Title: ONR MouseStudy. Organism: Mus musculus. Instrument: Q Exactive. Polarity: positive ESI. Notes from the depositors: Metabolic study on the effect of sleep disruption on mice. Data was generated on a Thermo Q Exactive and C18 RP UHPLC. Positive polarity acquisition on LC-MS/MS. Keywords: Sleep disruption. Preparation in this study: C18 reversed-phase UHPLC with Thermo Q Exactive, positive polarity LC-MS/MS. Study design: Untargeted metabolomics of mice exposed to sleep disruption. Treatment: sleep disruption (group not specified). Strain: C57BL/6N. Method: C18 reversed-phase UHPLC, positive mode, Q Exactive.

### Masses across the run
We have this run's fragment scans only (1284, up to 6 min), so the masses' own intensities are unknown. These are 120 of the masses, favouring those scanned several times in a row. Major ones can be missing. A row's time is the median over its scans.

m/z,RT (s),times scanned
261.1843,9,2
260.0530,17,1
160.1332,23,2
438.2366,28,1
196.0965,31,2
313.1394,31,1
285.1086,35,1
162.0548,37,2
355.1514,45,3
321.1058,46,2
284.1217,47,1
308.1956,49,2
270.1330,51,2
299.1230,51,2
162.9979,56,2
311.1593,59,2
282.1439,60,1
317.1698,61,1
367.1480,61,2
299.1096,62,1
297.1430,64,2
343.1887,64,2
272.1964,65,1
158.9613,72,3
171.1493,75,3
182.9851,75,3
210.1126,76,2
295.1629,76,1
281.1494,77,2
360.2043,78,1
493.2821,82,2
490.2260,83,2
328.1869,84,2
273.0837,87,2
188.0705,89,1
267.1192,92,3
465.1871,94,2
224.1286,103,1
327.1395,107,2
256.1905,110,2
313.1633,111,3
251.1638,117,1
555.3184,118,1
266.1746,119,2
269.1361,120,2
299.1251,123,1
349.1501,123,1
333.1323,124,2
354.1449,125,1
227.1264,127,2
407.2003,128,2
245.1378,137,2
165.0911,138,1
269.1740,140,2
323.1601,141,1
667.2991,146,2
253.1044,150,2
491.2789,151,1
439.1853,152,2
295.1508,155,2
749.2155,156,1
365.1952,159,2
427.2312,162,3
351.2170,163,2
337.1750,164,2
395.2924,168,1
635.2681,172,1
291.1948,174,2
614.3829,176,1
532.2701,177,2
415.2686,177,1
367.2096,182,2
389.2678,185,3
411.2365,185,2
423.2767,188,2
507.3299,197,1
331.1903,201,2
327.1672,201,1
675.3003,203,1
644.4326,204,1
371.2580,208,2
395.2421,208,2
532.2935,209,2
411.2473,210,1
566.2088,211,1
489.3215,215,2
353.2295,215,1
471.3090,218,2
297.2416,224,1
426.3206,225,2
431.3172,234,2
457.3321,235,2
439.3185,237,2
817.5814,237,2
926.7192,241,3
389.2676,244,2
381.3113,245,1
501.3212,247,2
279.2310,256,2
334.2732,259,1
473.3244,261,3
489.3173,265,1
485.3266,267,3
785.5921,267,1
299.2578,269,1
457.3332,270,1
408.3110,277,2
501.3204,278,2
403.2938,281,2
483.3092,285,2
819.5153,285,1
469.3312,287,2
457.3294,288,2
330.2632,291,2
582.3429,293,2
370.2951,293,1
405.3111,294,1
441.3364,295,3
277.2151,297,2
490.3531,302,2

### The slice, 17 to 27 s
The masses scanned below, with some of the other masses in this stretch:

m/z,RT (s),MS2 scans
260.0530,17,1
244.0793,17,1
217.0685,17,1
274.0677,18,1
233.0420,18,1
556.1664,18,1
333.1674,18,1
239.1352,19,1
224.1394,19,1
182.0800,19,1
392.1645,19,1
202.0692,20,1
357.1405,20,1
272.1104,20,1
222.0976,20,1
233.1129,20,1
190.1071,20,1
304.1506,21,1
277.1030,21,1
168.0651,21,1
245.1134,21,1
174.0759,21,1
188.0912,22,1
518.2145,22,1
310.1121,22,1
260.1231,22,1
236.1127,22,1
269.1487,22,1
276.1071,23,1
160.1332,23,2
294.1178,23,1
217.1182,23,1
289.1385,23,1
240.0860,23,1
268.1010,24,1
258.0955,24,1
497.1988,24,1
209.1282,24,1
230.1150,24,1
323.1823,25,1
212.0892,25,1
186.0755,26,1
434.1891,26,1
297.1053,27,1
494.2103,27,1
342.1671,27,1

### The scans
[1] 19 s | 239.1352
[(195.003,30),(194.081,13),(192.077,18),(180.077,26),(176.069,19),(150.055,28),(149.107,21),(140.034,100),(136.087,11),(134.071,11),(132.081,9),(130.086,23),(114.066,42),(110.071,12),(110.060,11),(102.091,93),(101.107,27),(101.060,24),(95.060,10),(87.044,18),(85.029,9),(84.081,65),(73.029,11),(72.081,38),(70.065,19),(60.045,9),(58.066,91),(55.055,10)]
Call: Fragments with one fitting formula: 101.107 C5H13N2+, 87.044 C4H7O2+, 85.029 C4H5O2+, 84.081 C5H10N+, 73.029 C3H5O2+, 72.081 C4H10N+, 70.065 C4H8N+, 60.045 C2H6NO+, 58.066 C3H8N+, 55.055 C4H7+. Commonly read as 84.081 (lysine or pipecolate immonium), 70.065 (proline immonium), though other structures fit.

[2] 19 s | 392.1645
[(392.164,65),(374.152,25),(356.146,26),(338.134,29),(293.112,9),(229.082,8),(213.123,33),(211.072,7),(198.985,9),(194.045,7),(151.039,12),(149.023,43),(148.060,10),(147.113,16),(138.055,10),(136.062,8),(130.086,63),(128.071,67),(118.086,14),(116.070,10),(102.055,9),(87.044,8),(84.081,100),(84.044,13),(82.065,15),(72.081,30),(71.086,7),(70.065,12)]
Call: C15H26N3O9+; most likely C15H25N3O9 as [M+H]+. No structure assigned. Estimated probability 0.96. Likely class: Carboxylic acids and derivatives.
Peak formulas, by exact mass: m/z 392.164 C15H26N3O9+ precursor; m/z 356.146 C15H22N3O7+ (2 H2O lost); m/z 338.134 C15H20N3O6+ (3 H2O lost); m/z 293.112 C14H17N2O5+; m/z 229.082 C9H13N2O5+ (C6H13NO4 lost); m/z 213.123 C10H17N2O3+ (C5H9NO6 lost); m/z 211.072 C9H11N2O4+ (C6H15NO5 lost); m/z 194.045 C9H8NO4+; m/z 151.039 C8H7O3+; m/z 149.023 C8H5O3+; m/z 148.060 C5H10NO4+; m/z 147.113 C6H15N2O2+; m/z 138.055 C7H8NO2+; m/z 136.062 C4H10NO4+; m/z 130.086 C6H12NO2+; m/z 128.071 C6H10NO2+; m/z 118.086 C5H12NO2+; m/z 116.070 C5H10NO2+; m/z 102.055 C4H8NO2+; m/z 87.044 C4H7O2+; m/z 84.081 C5H10N+; m/z 84.044 C4H6NO+; m/z 82.065 C5H8N+; m/z 72.081 C4H10N+; m/z 71.086 C5H11+; m/z 70.065 C4H8N+

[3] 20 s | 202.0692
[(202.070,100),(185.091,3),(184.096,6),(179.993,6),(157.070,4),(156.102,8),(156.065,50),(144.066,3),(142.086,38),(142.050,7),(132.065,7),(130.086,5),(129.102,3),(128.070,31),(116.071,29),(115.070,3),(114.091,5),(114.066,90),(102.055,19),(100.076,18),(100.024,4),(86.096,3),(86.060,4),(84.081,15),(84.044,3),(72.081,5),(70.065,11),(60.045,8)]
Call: C8H12NO5+; most likely C8H11NO5 as [M+H]+. No structure assigned. Estimated probability 0.74. Likely class: Carboxylic acids and derivatives.
Peak formulas, by exact mass: m/z 202.070 C8H12NO5+ precursor; m/z 156.065 C7H10NO3+ (CH2O2 lost); m/z 142.050 C6H8NO3+ (C2H4O2 lost); m/z 132.065 C5H10NO3+ (C3H2O2 lost); m/z 130.086 C6H12NO2+ (C2O3 lost); m/z 128.070 C6H10NO2+ (C2H2O3 lost); m/z 114.091 C6H12NO+ (C2O4 lost); m/z 102.055 C4H8NO2+ (C4H4O3 lost); m/z 100.076 C5H10NO+ (C3H2O4 lost); m/z 86.060 C4H8NO+ (C4H4O4 lost); m/z 84.081 C5H10N+ (C3H2O5 lost); m/z 72.081 C4H10N+ (C4H2O5 lost); m/z 70.065 C4H8N+ (C4H4O5 lost); m/z 60.045 C2H6NO+ (C6H6O4 lost)

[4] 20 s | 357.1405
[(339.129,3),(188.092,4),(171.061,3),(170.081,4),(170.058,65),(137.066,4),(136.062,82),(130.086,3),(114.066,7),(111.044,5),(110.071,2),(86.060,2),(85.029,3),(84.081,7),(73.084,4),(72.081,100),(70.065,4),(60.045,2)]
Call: Fragments with one fitting formula: 84.081 C5H10N+, 72.081 C4H10N+.

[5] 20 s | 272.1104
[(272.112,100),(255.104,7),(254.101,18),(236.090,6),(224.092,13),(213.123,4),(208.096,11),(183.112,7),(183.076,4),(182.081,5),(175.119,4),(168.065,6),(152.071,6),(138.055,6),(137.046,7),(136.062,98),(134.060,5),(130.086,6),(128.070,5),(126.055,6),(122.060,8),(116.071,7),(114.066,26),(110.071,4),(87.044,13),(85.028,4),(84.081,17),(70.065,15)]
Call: Tentative composition C10H19NNaO6+. Another ion of the same compound would help confirm this.

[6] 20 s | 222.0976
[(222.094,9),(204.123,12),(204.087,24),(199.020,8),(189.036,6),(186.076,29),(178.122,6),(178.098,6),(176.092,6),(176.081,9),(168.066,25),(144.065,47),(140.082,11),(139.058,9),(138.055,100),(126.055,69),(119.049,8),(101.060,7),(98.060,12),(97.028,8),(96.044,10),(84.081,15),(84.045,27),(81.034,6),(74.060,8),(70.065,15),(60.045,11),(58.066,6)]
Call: [M+H]+ of C8H15NO6; probably N-acetylglucosamine, CC(=O)NC1C(O)OC(CO)C(O)C1O or a near isomer. Estimated probability 0.73. Likely class: Organooxygen compounds.
Peak formulas, by exact mass: m/z 204.087 C8H14NO5+ (H2O lost); m/z 186.076 C8H12NO4+ (2 H2O lost); m/z 176.092 C7H14NO4+ (CH2O2 lost); m/z 168.066 C8H10NO3+ (3 H2O lost); m/z 144.065 C6H10NO3+ (C2H6O3 lost); m/z 138.055 C7H8NO2+; m/z 126.055 C6H8NO2+; m/z 101.060 C5H9O2+ (C3H7NO4 lost); m/z 98.060 C5H8NO+ (C3H8O5 lost); m/z 97.028 C5H5O2+; m/z 96.044 C5H6NO+; m/z 84.081 C5H10N+ (C3H6O6 lost); m/z 84.045 C4H6NO+ (C4H10O5 lost); m/z 81.034 C5H5O+; m/z 74.060 C3H8NO+ (C5H8O5 lost); m/z 70.065 C4H8N+ (C4H8O6 lost); m/z 60.045 C2H6NO+ (C6H10O5 lost); m/z 58.066 C3H8N+ (C5H8O6 lost)

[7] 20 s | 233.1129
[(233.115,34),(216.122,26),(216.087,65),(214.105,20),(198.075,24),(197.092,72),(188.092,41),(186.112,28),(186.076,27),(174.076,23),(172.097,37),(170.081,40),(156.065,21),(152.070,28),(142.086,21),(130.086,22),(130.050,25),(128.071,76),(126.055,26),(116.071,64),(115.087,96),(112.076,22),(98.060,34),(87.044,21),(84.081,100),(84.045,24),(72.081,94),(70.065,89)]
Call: [M+H]+ of C9H16N2O5; best candidate, uncertain: N2-Succinyl-ornithine, NCCCC(NC(=O)CCC(=O)O)C(=O)O. Estimated probability 0.63. Likely class: Carboxylic acids and derivatives.
Peak formulas, by exact mass: m/z 233.115 C9H17N2O5+ precursor; m/z 216.087 C9H14NO5+ (NH3 lost); m/z 198.075 C9H12NO4+ (H2O + NH3 lost); m/z 197.092 C9H13N2O3+ (2 H2O lost); m/z 188.092 C8H14NO4+ (CH3NO lost); m/z 186.076 C8H12NO4+ (CH5NO lost); m/z 174.076 C7H12NO4+ (C2H5NO lost); m/z 172.097 C8H14NO3+ (CH3NO2 lost); m/z 170.081 C8H12NO3+ (CH5NO2 lost); m/z 156.065 C7H10NO3+ (C2H7NO2 lost); m/z 152.070 C8H10NO2+; m/z 142.086 C7H12NO2+ (C2H5NO3 lost); m/z 130.086 C6H12NO2+ (C3H5NO3 lost); m/z 130.050 C5H8NO3+ (C4H9NO2 lost); m/z 128.071 C6H10NO2+ (C3H7NO3 lost); m/z 126.055 C6H8NO2+ (C3H9NO3 lost); m/z 116.071 C5H10NO2+ (C4H7NO3 lost); m/z 115.087 C5H11N2O+ (C4H6O4 lost); m/z 112.076 C6H10NO+ (C3H7NO4 lost); m/z 98.060 C5H8NO+ (C4H9NO4 lost); m/z 87.044 C4H7O2+ (C5H10N2O3 lost); m/z 84.081 C5H10N+ (C4H7NO5 lost); m/z 84.045 C4H6NO+ (C5H11NO4 lost); m/z 72.081 C4H10N+ (C5H7NO5 lost); m/z 70.065 C4H8N+ (C5H9NO5 lost)
Chance of each structure for C9H16N2O5 [M+H]+: 0.63 N2-Succinyl-ornithine, NCCCC(NC(=O)CCC(=O)O)C(=O)O; 0.37 other

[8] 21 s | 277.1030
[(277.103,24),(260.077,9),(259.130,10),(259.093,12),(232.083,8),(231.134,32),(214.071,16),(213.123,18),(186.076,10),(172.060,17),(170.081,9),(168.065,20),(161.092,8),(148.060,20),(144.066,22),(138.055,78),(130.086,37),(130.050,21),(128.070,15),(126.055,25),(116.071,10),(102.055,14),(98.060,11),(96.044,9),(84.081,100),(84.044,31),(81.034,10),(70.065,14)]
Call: [M+H]+ of C10H16N2O7; a weak lead is .gamma.-Glutamyl-L-glutamic Acid, NC(CCC(=O)NC(CCC(=O)O)C(=O)O)C(=O)O or something close to it. Estimated probability 0.69. Likely class: Carboxylic acids and derivatives.
Peak formulas, by exact mass: m/z 277.103 C10H17N2O7+ precursor; m/z 260.077 C10H14NO7+ (NH3 lost); m/z 259.093 C10H15N2O6+ (H2O lost); m/z 232.083 C9H14NO6+ (CH3NO lost); m/z 214.071 C9H12NO5+ (CH5NO2 lost); m/z 186.076 C8H12NO4+ (C2H5NO3 lost); m/z 172.060 C7H10NO4+ (C3H7NO3 lost); m/z 170.081 C8H12NO3+ (C2H5NO4 lost); m/z 168.065 C8H10NO3+ (C2H7NO4 lost); m/z 161.092 C6H13N2O3+ (C4H4O4 lost); m/z 148.060 C5H10NO4+ (C5H7NO3 lost); m/z 144.066 C6H10NO3+ (C4H7NO4 lost); m/z 138.055 C7H8NO2+ (C3H9NO5 lost); m/z 130.086 C6H12NO2+ (C4H5NO5 lost); m/z 130.050 C5H8NO3+ (C5H9NO4 lost); m/z 128.070 C6H10NO2+ (C4H7NO5 lost); m/z 126.055 C6H8NO2+ (C4H9NO5 lost); m/z 116.071 C5H10NO2+ (C5H7NO5 lost); m/z 102.055 C4H8NO2+ (C6H9NO5 lost); m/z 98.060 C5H8NO+ (C5H9NO6 lost); m/z 96.044 C5H6NO+ (C5H11NO6 lost); m/z 84.081 C5H10N+ (C5H7NO7 lost); m/z 84.044 C4H6NO+ (C6H11NO6 lost); m/z 81.034 C5H5O+ (C5H12N2O6 lost); m/z 70.065 C4H8N+
Chance of each structure for C10H16N2O7 [M+H]+: 0.36 .gamma.-Glutamyl-L-glutamic Acid, NC(CCC(=O)NC(CCC(=O)O)C(=O)O)C(=O)O; 0.06 Glu-glu, NC(CCC(=O)O)C(=O)NC(CCC(=O)O)C(=O)O; 0.04 2-[(4-amino-1-carboxy-4-oxobutyl)amino]pentanedioic acid, NC(=O)CCC(NC(CCC(=O)O)C(=O)O)C(=O)O; 0.54 other

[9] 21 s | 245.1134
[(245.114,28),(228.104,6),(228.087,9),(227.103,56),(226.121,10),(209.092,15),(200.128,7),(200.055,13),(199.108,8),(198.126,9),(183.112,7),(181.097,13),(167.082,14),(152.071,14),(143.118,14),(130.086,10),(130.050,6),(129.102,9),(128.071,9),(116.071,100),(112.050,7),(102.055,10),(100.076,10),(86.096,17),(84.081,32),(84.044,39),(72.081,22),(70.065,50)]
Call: C10H17N2O5+; most likely C10H16N2O5 as [M+H]+. No structure assigned. Estimated probability 0.98. Likely class: Carboxylic acids and derivatives.
Peak formulas, by exact mass: m/z 245.114 C10H17N2O5+ precursor; m/z 228.087 C10H14NO5+ (NH3 lost); m/z 227.103 C10H15N2O4+ (H2O lost); m/z 209.092 C10H13N2O3+ (2 H2O lost); m/z 200.055 C8H10NO5+ (C2H7N lost); m/z 199.108 C9H15N2O3+ (CH2O2 lost); m/z 183.112 C9H15N2O2+ (CH2O3 lost); m/z 181.097 C9H13N2O2+ (CH2O2 + H2O lost); m/z 167.082 C8H11N2O2+ (C2H6O3 lost); m/z 152.071 C8H10NO2+ (C2H7NO3 lost); m/z 143.118 C7H15N2O+ (C3H2O4 lost); m/z 130.086 C6H12NO2+ (C4H5NO3 lost); m/z 130.050 C5H8NO3+ (C5H9NO2 lost); m/z 129.102 C6H13N2O+ (C4H4O4 lost); m/z 128.071 C6H10NO2+ (C4H7NO3 lost); m/z 116.071 C5H10NO2+ (C5H7NO3 lost); m/z 102.055 C4H8NO2+ (C6H9NO3 lost); m/z 100.076 C5H10NO+ (C5H7NO4 lost); m/z 86.096 C5H12N+ (C5H5NO5 lost); m/z 84.081 C5H10N+ (C5H7NO5 lost); m/z 84.044 C4H6NO+ (C6H11NO4 lost); m/z 72.081 C4H10N+ (C6H7NO5 lost); m/z 70.065 C4H8N+ (C6H9NO5 lost)
Chance of each structure for C10H16N2O5 [M+H]+: 0.33 Glu-Pro, NC(CCC(=O)O)C(=O)N1CCCC1C(=O)O; 0.03 gamma-Glutamylproline, NC(CCC(=O)N1CCCC1C(=O)O)C(=O)O; 0.64 other

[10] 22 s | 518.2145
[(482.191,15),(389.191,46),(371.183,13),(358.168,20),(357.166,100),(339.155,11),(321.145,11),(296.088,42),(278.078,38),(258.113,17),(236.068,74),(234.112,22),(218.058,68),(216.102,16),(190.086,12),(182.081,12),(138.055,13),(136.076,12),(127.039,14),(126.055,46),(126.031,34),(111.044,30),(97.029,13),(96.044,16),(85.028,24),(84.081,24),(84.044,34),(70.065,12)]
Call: Fragments with one fitting formula: 85.028 C4H5O2+, 84.081 C5H10N+, 84.044 C4H6NO+, 70.065 C4H8N+. Commonly read as 84.081 (lysine or pipecolate immonium), 84.044 (glutamate or glutamine fragment), though other structures fit. Formula candidates: C28H33NNaO7+ 0.17.

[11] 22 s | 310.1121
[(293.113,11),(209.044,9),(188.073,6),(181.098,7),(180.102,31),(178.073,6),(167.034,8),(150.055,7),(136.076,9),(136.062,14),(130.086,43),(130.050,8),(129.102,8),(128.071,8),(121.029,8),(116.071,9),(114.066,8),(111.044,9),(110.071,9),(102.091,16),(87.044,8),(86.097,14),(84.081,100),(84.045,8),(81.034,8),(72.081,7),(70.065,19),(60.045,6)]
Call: C11H20NO9+; most likely C11H19NO9 as [M+H]+. No structure assigned. Estimated probability 0.75.
Peak formulas, by exact mass: m/z 209.044 C10H9O5+; m/z 180.102 C10H14NO2+; m/z 167.034 C8H7O4+; m/z 150.055 C8H8NO2+; m/z 136.076 C8H10NO+; m/z 130.086 C6H12NO2+ (C5H8O7 lost); m/z 130.050 C5H8NO3+ (C6H12O6 lost); m/z 128.071 C6H10NO2+ (C5H10O7 lost); m/z 121.029 C7H5O2+; m/z 116.071 C5H10NO2+ (C6H10O7 lost); m/z 111.044 C6H7O2+ (C5H13NO7 lost); m/z 102.091 C5H12NO+; m/z 87.044 C4H7O2+; m/z 86.097 C5H12N+; m/z 84.081 C5H10N+; m/z 84.045 C4H6NO+; m/z 81.034 C5H5O+; m/z 72.081 C4H10N+; m/z 70.065 C4H8N+; m/z 60.045 C2H6NO+

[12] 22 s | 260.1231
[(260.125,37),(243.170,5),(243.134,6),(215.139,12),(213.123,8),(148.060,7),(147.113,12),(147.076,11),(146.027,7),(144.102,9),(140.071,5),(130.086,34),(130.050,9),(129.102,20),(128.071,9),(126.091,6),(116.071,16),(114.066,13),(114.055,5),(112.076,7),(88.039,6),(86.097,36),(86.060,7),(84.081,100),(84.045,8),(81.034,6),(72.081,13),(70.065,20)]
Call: C10H18N3O5+; most likely C10H17N3O5 as [M+H]+. No structure assigned. Estimated probability 0.93. Likely class: Carboxylic acids and derivatives.
Peak formulas, by exact mass: m/z 260.125 C10H18N3O5+ precursor; m/z 148.060 C5H10NO4+ (C5H8N2O lost); m/z 147.113 C6H15N2O2+ (C4H3NO3 lost); m/z 147.076 C5H11N2O3+ (C5H7NO2 lost); m/z 144.102 C7H14NO2+ (C3H4N2O3 lost); m/z 140.071 C7H10NO2+ (C3H8N2O3 lost); m/z 130.086 C6H12NO2+ (C4H6N2O3 lost); m/z 130.050 C5H8NO3+ (C5H10N2O2 lost); m/z 129.102 C6H13N2O+ (C4H5NO4 lost); m/z 128.071 C6H10NO2+ (C4H8N2O3 lost); m/z 126.091 C7H12NO+ (C3H6N2O4 lost); m/z 116.071 C5H10NO2+ (C5H8N2O3 lost); m/z 114.066 C4H8N3O+ (C6H10O4 lost); m/z 114.055 C5H8NO2+ (C5H10N2O3 lost); m/z 112.076 C6H10NO+ (C4H8N2O4 lost); m/z 88.039 C3H6NO2+ (C7H12N2O3 lost); m/z 86.097 C5H12N+ (C5H6N2O5 lost); m/z 86.060 C4H8NO+ (C6H10N2O4 lost); m/z 84.081 C5H10N+ (C5H8N2O5 lost); m/z 84.045 C4H6NO+ (C6H12N2O4 lost); m/z 81.034 C5H5O+ (C5H13N3O4 lost); m/z 72.081 C4H10N+ (C6H8N2O5 lost); m/z 70.065 C4H8N+ (C6H10N2O5 lost)

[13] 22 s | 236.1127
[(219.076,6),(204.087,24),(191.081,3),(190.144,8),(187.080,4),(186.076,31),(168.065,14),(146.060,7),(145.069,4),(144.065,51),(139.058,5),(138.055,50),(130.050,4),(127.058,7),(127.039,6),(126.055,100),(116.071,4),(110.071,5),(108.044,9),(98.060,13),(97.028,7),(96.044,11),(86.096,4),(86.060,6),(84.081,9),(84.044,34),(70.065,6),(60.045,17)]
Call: [M+H]+ of C9H17NO6; probably Methyl 2-acetamido-2-deoxy-glucopyranoside, COC1OC(CO)C(O)C(O)C1NC(C)=O or a near isomer. Estimated probability 0.83. Likely class: Organooxygen compounds.
Peak formulas, by exact mass: m/z 204.087 C8H14NO5+ (CH4O lost); m/z 186.076 C8H12NO4+; m/z 168.065 C8H10NO3+; m/z 146.060 C9H8NO+; m/z 144.065 C6H10NO3+ (C3H8O3 lost); m/z 138.055 C7H8NO2+; m/z 130.050 C5H8NO3+ (C4H10O3 lost); m/z 127.039 C6H7O3+; m/z 126.055 C6H8NO2+; m/z 108.044 C6H6NO+; m/z 98.060 C5H8NO+ (C4H10O5 lost); m/z 97.028 C5H5O2+; m/z 96.044 C5H6NO+; m/z 86.096 C5H12N+ (C4H6O6 lost); m/z 86.060 C4H8NO+ (C5H10O5 lost); m/z 84.081 C5H10N+ (C4H8O6 lost); m/z 84.044 C4H6NO+ (C5H12O5 lost); m/z 70.065 C4H8N+ (C5H10O6 lost); m/z 60.045 C2H6NO+ (C7H12O5 lost)
Chance of each structure for C9H17NO6 [M+H]+: 0.29 Methyl 2-acetamido-2-deoxy-glucopyranoside, COC1OC(CO)C(O)C(O)C1NC(C)=O; 0.04 COC1OC(CO)C(O)C(NC(C)=O)C1O; 0.03 COC1OC(C(O)CO)C(O)C1NC(C)=O; 0.64 other

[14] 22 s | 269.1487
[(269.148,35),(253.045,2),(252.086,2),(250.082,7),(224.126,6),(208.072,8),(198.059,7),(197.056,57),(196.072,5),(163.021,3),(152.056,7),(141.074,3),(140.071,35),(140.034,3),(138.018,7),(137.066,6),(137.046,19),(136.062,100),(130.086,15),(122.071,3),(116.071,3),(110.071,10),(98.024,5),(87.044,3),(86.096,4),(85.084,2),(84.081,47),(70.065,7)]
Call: Fragments with one fitting formula: 98.024 C4H4NO2+, 84.081 C5H10N+, 70.065 C4H8N+. Commonly read as 84.081 (lysine or pipecolate immonium), though other structures fit.

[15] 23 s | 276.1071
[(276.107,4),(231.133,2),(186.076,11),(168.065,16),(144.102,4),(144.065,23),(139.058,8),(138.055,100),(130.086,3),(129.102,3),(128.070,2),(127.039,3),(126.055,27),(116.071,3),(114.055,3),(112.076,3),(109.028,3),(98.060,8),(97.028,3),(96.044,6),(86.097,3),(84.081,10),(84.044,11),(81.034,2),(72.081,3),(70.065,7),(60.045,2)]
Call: Likely N-Acetylmuramic Acid, CC(=O)NC1C(O)OC(CO)C(O)C1OC(C)C(=O)O (C11H19NO8, [M+H-H2O]+). Estimated probability 0.75. Likely class: Organooxygen compounds.
Peak formulas, by exact mass: m/z 276.107 C11H18NO7+ precursor; m/z 186.076 C8H12NO4+ (C3H6O3 lost); m/z 168.065 C8H10NO3+ (C3H8O4 lost); m/z 144.102 C7H14NO2+ (C4H4O5 lost); m/z 144.065 C6H10NO3+ (C5H8O4 lost); m/z 138.055 C7H8NO2+ (C4H10O5 lost); m/z 126.055 C6H8NO2+ (C5H10O5 lost); m/z 98.060 C5H8NO+ (C6H10O6 lost); m/z 96.044 C5H6NO+ (C6H12O6 lost); m/z 84.081 C5H10N+ (C6H8O7 lost); m/z 84.044 C4H6NO+ (C7H12O6 lost); m/z 70.065 C4H8N+
Chance of each structure: 0.75 N-Acetylmuramic Acid, CC(=O)NC1C(O)OC(CO)C(O)C1OC(C)C(=O)O as [M+H-H2O]+; 0.13 CC(O)=NC1C2OCC(O2)C(O)C1OC(C)C(=O)O as [M+H]+; 0.12 other

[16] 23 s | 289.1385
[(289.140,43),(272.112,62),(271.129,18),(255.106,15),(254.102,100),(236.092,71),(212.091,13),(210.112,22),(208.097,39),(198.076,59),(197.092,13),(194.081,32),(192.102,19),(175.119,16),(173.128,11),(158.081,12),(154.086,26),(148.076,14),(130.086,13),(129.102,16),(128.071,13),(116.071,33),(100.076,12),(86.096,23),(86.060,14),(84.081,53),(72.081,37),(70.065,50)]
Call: C12H21N2O6+; most likely C12H20N2O6 as [M+H]+. No structure assigned. Estimated probability 0.73.
Peak formulas, by exact mass: m/z 289.140 C12H21N2O6+ precursor; m/z 272.112 C12H18NO6+ (NH3 lost); m/z 271.129 C12H19N2O5+ (H2O lost); m/z 254.102 C12H16NO5+ (H2O + NH3 lost); m/z 236.092 C12H14NO4+ (2 H2O + NH3 lost); m/z 212.091 C10H14NO4+ (C2H7NO2 lost); m/z 210.112 C11H16NO3+ (CH5NO3 lost); m/z 208.097 C11H14NO3+; m/z 198.076 C9H12NO4+ (C3H9NO2 lost); m/z 197.092 C9H13N2O3+ (C3H8O3 lost); m/z 194.081 C10H12NO3+; m/z 192.102 C11H14NO2+; m/z 173.128 C8H17N2O2+ (C4H4O4 lost); m/z 158.081 C7H12NO3+ (C5H9NO3 lost); m/z 154.086 C8H12NO2+ (C4H9NO4 lost); m/z 148.076 C9H10NO+; m/z 130.086 C6H12NO2+ (C6H9NO4 lost); m/z 129.102 C6H13N2O+ (C6H8O5 lost); m/z 128.071 C6H10NO2+ (C6H11NO4 lost); m/z 116.071 C5H10NO2+ (C7H11NO4 lost); m/z 100.076 C5H10NO+ (C7H11NO5 lost); m/z 86.096 C5H12N+; m/z 86.060 C4H8NO+; m/z 84.081 C5H10N+; m/z 72.081 C4H10N+; m/z 70.065 C4H8N+

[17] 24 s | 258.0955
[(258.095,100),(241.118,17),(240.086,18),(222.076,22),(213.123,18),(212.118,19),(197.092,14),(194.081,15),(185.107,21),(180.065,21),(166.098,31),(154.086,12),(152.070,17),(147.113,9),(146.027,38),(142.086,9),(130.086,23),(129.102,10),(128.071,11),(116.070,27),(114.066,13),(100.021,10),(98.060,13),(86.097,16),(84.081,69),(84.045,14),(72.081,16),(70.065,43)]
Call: Comes out with scan 13, and together they fit one molecule, C9H17NO6, as [M+H]+ there and [M+Na]+ here. The ion is then C9H17NNaO6+.
Peak formulas, by exact mass: m/z 258.095 C9H17NNaO6+ precursor; m/z 180.065 C9H10NO3+; m/z 154.086 C8H12NO2+; m/z 152.070 C8H10NO2+; m/z 142.086 C7H12NO2+ (C2H5NaO4 lost); m/z 130.086 C6H12NO2+ (C3H5NaO4 lost); m/z 128.071 C6H10NO2+ (C3H7NaO4 lost); m/z 116.070 C5H10NO2+ (C4H7NaO4 lost); m/z 98.060 C5H8NO+ (C4H9NaO5 lost); m/z 86.097 C5H12N+ (C4H5NaO6 lost); m/z 84.081 C5H10N+ (C4H7NaO6 lost); m/z 84.045 C4H6NO+ (C5H11NaO5 lost); m/z 72.081 C4H10N+ (C5H7NaO6 lost); m/z 70.065 C4H8N+ (C5H9NaO6 lost)

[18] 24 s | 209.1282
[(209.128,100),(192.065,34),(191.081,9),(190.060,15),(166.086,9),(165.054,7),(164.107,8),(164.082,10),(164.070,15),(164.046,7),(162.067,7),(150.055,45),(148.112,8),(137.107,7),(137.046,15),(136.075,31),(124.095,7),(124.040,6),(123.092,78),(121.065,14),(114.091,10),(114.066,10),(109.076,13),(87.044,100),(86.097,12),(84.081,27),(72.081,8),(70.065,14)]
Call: Tentative composition C11H17N2O2+. This scan alone may not settle the call. Estimated probability 0.76.
Peak formulas, by exact mass: m/z 209.128 C11H17N2O2+ precursor; m/z 166.086 C9H12NO2+ (C2H5N lost); m/z 164.107 C10H14NO+ (CH3NO lost); m/z 164.070 C9H10NO2+ (C2H7N lost); m/z 150.055 C8H8NO2+ (C3H9N lost); m/z 148.112 C10H14N+ (CH3NO2 lost); m/z 137.107 C8H13N2+ (C3H4O2 lost); m/z 136.075 C8H10NO+ (C3H7NO lost); m/z 124.040 C6H6NO2+ (C5H11N lost); m/z 123.092 C7H11N2+ (C4H6O2 lost); m/z 121.065 C8H9O+ (C3H8N2O lost); m/z 114.091 C6H12NO+ (C5H5NO lost); m/z 109.076 C6H9N2+ (C5H8O2 lost); m/z 87.044 C4H7O2+ (C7H10N2 lost); m/z 86.097 C5H12N+ (C6H5NO2 lost); m/z 84.081 C5H10N+ (C6H7NO2 lost); m/z 72.081 C4H10N+ (C7H7NO2 lost); m/z 70.065 C4H8N+ (C7H9NO2 lost)

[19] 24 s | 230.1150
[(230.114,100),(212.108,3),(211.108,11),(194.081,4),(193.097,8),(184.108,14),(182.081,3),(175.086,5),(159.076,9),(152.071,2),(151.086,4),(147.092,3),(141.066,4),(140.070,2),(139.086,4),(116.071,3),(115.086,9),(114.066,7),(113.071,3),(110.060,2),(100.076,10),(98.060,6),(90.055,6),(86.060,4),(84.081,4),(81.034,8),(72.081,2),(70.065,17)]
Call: C9H16N3O4+; most likely C9H15N3O4 as [M+H]+. No structure assigned. Estimated probability 0.75.
Peak formulas, by exact mass: m/z 230.114 C9H16N3O4+ precursor; m/z 184.108 C8H14N3O2+ (CH2O2 lost); m/z 159.076 C6H11N2O3+ (C3H5NO lost); m/z 152.071 C8H10NO2+ (CH6N2O2 lost); m/z 151.086 C8H11N2O+ (CH5NO3 lost); m/z 141.066 C6H9N2O2+ (C3H7NO2 lost); m/z 140.070 C7H10NO2+ (C2H6N2O2 lost); m/z 139.086 C7H11N2O+ (C2H5NO3 lost); m/z 116.071 C5H10NO2+ (C4H6N2O2 lost); m/z 115.086 C5H11N2O+ (C4H5NO3 lost); m/z 114.066 C4H8N3O+ (C5H8O3 lost); m/z 113.071 C5H9N2O+ (C4H7NO3 lost); m/z 110.060 C6H8NO+ (C3H8N2O3 lost); m/z 100.076 C5H10NO+ (C4H6N2O3 lost); m/z 98.060 C5H8NO+ (C4H8N2O3 lost); m/z 90.055 C3H8NO2+ (C6H8N2O2 lost); m/z 86.060 C4H8NO+ (C5H8N2O3 lost); m/z 84.081 C5H10N+ (C4H6N2O4 lost); m/z 81.034 C5H5O+ (C4H11N3O3 lost); m/z 72.081 C4H10N+ (C5H6N2O4 lost); m/z 70.065 C4H8N+ (C5H8N2O4 lost)

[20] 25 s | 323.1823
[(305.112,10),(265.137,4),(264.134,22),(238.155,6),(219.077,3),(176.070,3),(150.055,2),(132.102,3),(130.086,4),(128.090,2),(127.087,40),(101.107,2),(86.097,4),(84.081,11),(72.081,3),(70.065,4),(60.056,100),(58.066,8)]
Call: Fragments with one fitting formula: 84.081 C5H10N+, 58.066 C3H8N+.

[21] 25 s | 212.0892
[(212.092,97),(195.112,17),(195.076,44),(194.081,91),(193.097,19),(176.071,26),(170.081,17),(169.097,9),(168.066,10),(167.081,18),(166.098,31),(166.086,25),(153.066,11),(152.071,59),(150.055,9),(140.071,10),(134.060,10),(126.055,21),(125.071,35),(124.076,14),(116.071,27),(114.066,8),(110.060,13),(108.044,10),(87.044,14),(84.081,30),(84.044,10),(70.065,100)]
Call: Fragments with one fitting formula: 116.071 C5H10NO2+, 87.044 C4H7O2+, 84.081 C5H10N+, 84.044 C4H6NO+, 70.065 C4H8N+. Commonly read as 84.081 (lysine or pipecolate immonium), 70.065 (proline immonium), though other structures fit.

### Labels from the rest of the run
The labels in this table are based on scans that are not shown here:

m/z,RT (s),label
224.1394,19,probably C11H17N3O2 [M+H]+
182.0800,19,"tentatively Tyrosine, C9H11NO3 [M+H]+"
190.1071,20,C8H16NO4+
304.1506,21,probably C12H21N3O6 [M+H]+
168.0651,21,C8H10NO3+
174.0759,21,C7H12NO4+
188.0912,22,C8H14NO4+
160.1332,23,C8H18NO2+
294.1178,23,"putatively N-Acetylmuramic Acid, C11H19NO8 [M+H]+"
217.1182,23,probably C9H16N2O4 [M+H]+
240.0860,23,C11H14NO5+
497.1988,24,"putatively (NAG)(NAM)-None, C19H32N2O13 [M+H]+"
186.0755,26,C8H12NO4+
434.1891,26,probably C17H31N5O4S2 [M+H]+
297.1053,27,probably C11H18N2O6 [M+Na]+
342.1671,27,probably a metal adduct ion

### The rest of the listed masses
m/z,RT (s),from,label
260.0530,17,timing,probably [M+K]+ of the molecule that gives 222.0976 (likely N-acetylglucosamine or an isomer)
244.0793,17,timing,probably [M+Na]+ of the molecule that gives 222.0976 (likely N-acetylglucosamine or an isomer)
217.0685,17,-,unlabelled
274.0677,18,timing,probably [M+K]+ of the molecule that gives 236.1127 (likely Methyl 2-acetamido-2-deoxy-glucopyranoside or an isomer)
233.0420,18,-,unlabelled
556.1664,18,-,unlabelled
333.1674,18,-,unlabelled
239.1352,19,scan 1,unlabelled
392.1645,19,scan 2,probably C15H25N3O9 [M+H]+
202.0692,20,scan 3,probably C8H11NO5 [M+H]+
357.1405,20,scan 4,unlabelled
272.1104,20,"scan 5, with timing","tentatively C10H19NNaO6+, though it may just be [M+H-NH3]+ of the molecule that gives 289.1385 (C12H20N2O6)"
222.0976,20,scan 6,"likely N-acetylglucosamine or an isomer, C8H15NO6 [M+H]+"
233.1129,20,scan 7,"tentatively N2-Succinyl-ornithine, C9H16N2O5 [M+H]+"
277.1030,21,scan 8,"tentatively .gamma.-Glutamyl-L-glutamic Acid or an isomer, C10H16N2O7 [M+H]+"
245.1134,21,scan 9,probably C10H16N2O5 [M+H]+
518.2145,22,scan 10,unlabelled
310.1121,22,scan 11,probably C11H19NO9 [M+H]+
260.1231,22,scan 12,probably C10H17N3O5 [M+H]+
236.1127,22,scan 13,"likely Methyl 2-acetamido-2-deoxy-glucopyranoside or an isomer, C9H17NO6 [M+H]+"
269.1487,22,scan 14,unlabelled
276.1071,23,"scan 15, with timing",probably [M+H-H2O]+ of the molecule that gives 294.1178 (putatively N-Acetylmuramic Acid)
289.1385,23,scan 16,probably C12H20N2O6 [M+H]+
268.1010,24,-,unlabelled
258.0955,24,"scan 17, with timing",probably [M+Na]+ of the molecule that gives 236.1127 (likely Methyl 2-acetamido-2-deoxy-glucopyranoside or an isomer)
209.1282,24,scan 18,tentatively C11H17N2O2+
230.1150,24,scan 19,probably C9H15N3O4 [M+H]+
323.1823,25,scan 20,unlabelled
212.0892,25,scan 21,unlabelled
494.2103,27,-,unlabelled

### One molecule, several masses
- At 20 s, 3 masses probably come from one molecule, likely N-acetylglucosamine or an isomer (C8H15NO6): 222.0976 [M+H]+, 244.0793 [M+Na]+ and 260.0530 [M+K]+.
- At 22 s, 3 masses probably come from one molecule, likely Methyl 2-acetamido-2-deoxy-glucopyranoside or an isomer (C9H17NO6): 236.1127 [M+H]+, 258.0955 [M+Na]+ and 274.0677 [M+K]+.
- At 23 s, 2 masses probably come from one molecule, putatively N-Acetylmuramic Acid (C11H19NO8): 294.1178 [M+H]+ and 276.1071 [M+H-H2O]+.